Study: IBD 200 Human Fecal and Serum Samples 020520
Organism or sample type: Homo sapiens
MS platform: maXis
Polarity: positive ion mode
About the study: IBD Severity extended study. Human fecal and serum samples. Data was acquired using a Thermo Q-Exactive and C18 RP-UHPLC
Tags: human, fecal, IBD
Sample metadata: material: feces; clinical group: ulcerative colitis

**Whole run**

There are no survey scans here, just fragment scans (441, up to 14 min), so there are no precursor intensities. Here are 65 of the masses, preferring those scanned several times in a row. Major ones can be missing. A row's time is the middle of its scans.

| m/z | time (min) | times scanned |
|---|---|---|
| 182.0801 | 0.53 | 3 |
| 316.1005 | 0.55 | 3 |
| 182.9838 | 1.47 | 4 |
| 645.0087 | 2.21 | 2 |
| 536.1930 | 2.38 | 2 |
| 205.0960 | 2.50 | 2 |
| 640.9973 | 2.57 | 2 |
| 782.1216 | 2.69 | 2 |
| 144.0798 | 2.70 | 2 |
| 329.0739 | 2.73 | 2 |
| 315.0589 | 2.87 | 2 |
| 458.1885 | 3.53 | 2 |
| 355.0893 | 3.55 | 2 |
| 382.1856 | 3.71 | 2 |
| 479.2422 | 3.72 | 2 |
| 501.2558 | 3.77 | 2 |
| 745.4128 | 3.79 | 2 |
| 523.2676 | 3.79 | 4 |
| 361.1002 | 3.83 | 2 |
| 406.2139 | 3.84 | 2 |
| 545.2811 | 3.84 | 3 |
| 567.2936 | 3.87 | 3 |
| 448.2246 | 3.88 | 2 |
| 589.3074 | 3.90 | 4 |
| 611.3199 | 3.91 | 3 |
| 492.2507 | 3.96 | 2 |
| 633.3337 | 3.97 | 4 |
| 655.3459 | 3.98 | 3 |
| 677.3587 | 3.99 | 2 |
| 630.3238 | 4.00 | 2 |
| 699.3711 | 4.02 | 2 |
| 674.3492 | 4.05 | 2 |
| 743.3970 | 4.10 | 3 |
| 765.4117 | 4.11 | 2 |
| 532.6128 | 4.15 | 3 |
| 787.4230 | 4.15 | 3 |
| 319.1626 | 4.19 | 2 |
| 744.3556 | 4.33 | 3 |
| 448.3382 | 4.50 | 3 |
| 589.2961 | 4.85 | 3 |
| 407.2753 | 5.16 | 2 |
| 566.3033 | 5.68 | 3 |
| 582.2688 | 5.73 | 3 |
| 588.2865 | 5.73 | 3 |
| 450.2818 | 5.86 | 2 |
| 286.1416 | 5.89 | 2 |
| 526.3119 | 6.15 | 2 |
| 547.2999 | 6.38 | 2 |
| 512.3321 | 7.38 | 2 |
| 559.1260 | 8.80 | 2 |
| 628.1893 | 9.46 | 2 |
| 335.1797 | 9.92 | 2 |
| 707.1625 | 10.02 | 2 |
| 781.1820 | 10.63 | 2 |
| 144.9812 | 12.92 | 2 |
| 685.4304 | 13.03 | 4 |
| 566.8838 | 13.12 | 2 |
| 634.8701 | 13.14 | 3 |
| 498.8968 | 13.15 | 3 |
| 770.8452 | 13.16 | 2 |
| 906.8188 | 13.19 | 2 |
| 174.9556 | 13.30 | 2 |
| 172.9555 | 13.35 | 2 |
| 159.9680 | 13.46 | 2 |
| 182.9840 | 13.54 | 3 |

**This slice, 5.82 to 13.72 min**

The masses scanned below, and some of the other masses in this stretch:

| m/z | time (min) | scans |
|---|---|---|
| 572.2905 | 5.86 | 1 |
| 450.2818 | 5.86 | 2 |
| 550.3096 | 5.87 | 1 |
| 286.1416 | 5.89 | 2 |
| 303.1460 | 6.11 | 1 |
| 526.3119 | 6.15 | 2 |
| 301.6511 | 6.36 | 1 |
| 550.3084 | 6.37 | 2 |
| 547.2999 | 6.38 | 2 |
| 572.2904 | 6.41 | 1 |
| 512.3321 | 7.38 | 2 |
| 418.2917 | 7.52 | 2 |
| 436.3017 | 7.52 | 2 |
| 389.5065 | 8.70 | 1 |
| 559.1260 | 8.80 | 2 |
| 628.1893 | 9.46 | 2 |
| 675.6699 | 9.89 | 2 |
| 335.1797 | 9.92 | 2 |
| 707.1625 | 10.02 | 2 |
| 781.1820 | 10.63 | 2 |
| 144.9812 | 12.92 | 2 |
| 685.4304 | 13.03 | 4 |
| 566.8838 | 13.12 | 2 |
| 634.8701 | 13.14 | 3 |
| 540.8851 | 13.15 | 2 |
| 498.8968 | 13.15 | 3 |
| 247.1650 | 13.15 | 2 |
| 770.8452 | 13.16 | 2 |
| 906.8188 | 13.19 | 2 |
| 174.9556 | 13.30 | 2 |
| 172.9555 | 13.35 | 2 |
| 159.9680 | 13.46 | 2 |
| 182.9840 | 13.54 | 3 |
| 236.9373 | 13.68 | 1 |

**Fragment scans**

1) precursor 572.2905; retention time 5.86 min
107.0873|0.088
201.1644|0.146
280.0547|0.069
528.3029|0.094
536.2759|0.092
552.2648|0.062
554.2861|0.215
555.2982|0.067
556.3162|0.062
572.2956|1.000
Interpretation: Losses from the precursor: H2O to 554.2861, 2 H2O to 536.2759.

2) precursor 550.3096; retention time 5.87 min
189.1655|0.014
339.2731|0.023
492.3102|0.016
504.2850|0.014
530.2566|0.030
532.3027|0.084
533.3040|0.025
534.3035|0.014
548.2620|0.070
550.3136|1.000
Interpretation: Ion formula probably C31H45NNaO6+.

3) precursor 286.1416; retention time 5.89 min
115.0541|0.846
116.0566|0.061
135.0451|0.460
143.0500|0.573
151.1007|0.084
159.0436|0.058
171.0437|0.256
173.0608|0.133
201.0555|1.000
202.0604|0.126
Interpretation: Piperine, C17H19NO3, [M+H]+, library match (level 2). SMILES O=C(C=CC=Cc1ccc2c(c1)OCO2)N1CCCCC1 A positional isomer or stereoisomer could give the same spectrum. Compound class: Alkaloids and derivatives.
Assigned peaks:
m/z 115.0541 C9H7+
m/z 135.0451 C8H7O2+
m/z 143.0500 C10H7O+
m/z 159.0436 C10H7O2+
m/z 171.0437 C11H7O2+
m/z 173.0608 C11H9O2+ (piece *C=CC=Cc1ccc2c(c1)OCO2)
m/z 201.0555 C12H9O3+ (piece *C(=O)C=CC=Cc1ccc2c(c1)OCO2)

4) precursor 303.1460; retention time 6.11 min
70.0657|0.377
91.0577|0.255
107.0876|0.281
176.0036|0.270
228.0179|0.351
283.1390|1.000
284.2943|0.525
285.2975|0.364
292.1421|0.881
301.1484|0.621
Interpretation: Fragments with one fitting formula: 70.0657 C4H8N+.

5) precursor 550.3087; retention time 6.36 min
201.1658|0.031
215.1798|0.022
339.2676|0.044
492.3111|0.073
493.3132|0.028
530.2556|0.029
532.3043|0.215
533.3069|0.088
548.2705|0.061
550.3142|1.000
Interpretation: C31H45NNaO6+; most likely C31H45NO6 as [M+Na]+. No structure assigned. Confidence 0.95. Class: Steroids and steroid derivatives.
Chance of each structure for C31H45NO6 [M+Na]+:
CC(CCC(=O)Nc1ccc(O)c(C(=O)O)c1)C1CCC2C3CCC4CC(O)CCC4(C)C3CC(O)C12C (in silico) 0.15
CC(CCC(=O)Nc1ccc(O)c(C(=O)O)c1)C1CCC2C3C(O)CC4CC(O)CCC4(C)C3CCC12C 0.05
none of these 0.80
Assigned peaks:
m/z 215.1798 C16H23+
m/z 532.3043 C31H43NNaO5+ (H2O lost)
m/z 550.3142 C31H45NNaO6+ (precursor)

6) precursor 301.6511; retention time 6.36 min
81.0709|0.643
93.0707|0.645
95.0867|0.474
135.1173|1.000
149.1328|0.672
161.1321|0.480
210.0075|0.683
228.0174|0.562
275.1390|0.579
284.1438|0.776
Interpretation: Fragments with one fitting formula: 95.0867 C7H11+, 93.0707 C7H9+, 81.0709 C6H9+.

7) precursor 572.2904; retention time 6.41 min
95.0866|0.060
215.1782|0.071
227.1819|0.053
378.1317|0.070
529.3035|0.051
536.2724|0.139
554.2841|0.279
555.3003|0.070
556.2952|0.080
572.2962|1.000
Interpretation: Elutes with scan 5, and together they fit one molecule, C31H45NO6, as [M+Na]+ there and [M+2Na-H]+ here. Without that clue: Losses from the precursor: H2O to 554.2841, 2 H2O to 536.2724. Fragments with one fitting formula: 95.0866 C7H11+.

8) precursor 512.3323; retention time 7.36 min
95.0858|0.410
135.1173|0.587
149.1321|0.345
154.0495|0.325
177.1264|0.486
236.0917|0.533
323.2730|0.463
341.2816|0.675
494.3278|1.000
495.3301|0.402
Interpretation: C31H46NO5+; most likely C31H45NO5 as [M+H]+. No structure assigned. Confidence 0.96. Class: Steroids and steroid derivatives.
Chance of each structure for C31H45NO5 [M+H]+:
CC(CCC(=O)Nc1ccc(O)c(C(=O)O)c1)C1CCC2C3CCC4CC(O)CCC4(C)C3CCC12C (in silico) 0.20
CC(CCC(=O)Nc1ccc(O)c(C(=O)O)c1)C1CCC2C3C(O)CC4CCCCC4(C)C3CCC12C 0.05
none of these 0.75
Assigned peaks:
m/z 95.0858 C7H11+
m/z 135.1173 C10H15+
m/z 149.1321 C11H17+
m/z 154.0495 C7H8NO3+
m/z 236.0917 C12H14NO4+
m/z 323.2730 C24H35+
m/z 494.3278 C31H44NO4+ (H2O lost)

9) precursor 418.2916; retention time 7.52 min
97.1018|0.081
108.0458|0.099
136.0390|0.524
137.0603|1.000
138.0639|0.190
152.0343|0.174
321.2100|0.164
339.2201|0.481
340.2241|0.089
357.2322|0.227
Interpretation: The ion is C25H40NO4+. Another ion of the same compound would help confirm this. Confidence 0.98.
Assigned peaks:
m/z 97.1018 C7H13+
m/z 136.0390 C7H6NO2+
m/z 137.0603 C8H9O2+
m/z 152.0343 C7H6NO3+
m/z 321.2100 C22H27NO+•
m/z 339.2201 C22H29NO2+•
m/z 357.2322 C22H31NO3+•

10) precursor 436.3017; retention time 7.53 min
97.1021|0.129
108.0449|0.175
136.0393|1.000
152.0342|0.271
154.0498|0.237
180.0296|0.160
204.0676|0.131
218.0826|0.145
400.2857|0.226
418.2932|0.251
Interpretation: C25H42NO5+; most likely C25H41NO5 as [M+H]+. No structure assigned. Confidence 0.97. Class: Benzene and substituted derivatives.
Chance of each structure for C25H41NO5 [M+H]+:
CCCCCCC(O)CCCCCCCCCCC(=O)Nc1ccc(O)c(C(=O)O)c1 (in silico) 0.21
none of these 0.79
Assigned peaks:
m/z 97.1021 C7H13+
m/z 108.0449 C6H6NO+
m/z 136.0393 C7H6NO2+
m/z 152.0342 C7H6NO3+
m/z 154.0498 C7H8NO3+
m/z 180.0296 C8H6NO4+
m/z 218.0826 C12H12NO3+
m/z 400.2857 C25H38NO3+ (2 H2O lost)

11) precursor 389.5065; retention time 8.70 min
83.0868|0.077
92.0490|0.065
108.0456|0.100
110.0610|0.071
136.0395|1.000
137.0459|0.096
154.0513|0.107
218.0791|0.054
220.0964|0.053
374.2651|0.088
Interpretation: Fragments with one fitting formula: 110.0610 C6H8NO+, 108.0456 C6H6NO+, 92.0490 C6H6N+.

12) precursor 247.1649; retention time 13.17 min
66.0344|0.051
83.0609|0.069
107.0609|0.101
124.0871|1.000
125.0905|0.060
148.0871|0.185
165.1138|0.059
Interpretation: Ion formula probably C12H19N6+. Confidence 0.74.
Assigned peaks:
m/z 66.0344 C4H4N+
m/z 83.0609 C4H7N2+
m/z 107.0609 C6H7N2+
m/z 124.0871 C6H10N3+
m/z 148.0871 C8H10N3+ (C4H9N3 lost)
m/z 165.1138 C8H13N4+ (C4H6N2 lost)

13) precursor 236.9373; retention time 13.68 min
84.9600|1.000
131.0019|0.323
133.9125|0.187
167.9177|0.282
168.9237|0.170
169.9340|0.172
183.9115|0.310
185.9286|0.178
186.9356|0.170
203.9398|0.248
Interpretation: Reads as inorganic or metal-containing ion. Confidence 0.65.

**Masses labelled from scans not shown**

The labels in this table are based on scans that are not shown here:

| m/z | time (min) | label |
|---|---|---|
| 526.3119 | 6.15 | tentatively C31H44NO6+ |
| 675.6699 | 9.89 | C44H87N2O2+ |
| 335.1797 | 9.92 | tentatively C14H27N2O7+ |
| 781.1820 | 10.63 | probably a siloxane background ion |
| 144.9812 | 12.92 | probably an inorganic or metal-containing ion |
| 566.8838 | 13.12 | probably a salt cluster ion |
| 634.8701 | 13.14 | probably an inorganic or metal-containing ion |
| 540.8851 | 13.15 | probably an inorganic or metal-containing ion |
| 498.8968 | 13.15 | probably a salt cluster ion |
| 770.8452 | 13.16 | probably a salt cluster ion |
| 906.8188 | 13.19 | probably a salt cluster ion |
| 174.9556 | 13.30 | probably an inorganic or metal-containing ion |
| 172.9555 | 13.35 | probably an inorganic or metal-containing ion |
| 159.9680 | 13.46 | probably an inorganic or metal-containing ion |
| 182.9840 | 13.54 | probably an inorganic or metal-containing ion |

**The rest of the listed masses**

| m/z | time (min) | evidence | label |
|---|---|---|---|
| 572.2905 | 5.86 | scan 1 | unknown |
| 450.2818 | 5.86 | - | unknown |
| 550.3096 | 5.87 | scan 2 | tentatively C31H45NNaO6+ |
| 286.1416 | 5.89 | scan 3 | putatively Piperine, C17H19NO3 [M+H]+ |
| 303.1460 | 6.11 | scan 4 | unknown |
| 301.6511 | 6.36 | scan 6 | unknown |
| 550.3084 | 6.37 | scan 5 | probably C31H45NO6 [M+Na]+ |
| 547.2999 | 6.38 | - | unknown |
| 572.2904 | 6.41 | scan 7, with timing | probably [M+2Na-H]+ of the molecule that gives 550.3084 (C31H45NO6) |
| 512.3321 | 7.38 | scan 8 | probably C31H45NO5 [M+H]+ |
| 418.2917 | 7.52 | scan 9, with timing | probably [M+H-H2O]+ of the molecule that gives 436.3017 (C25H41NO5) |
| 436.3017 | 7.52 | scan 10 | probably C25H41NO5 [M+H]+ |
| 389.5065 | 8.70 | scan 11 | unknown |
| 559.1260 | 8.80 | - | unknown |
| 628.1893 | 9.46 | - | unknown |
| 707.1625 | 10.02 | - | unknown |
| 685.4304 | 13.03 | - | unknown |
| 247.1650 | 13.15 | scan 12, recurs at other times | tentatively C12H19N6+ (perhaps background, or a peak's tail) |
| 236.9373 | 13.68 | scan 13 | probably an inorganic or metal-containing ion |

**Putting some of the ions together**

- At 6.37 min, 2 masses probably come from one molecule, C31H45NO6: 550.3084 [M+Na]+ and 572.2904 [M+2Na-H]+.
- At 7.52 min, 2 masses probably come from one molecule, C25H41NO5: 436.3017 [M+H]+ and 418.2917 [M+H-H2O]+.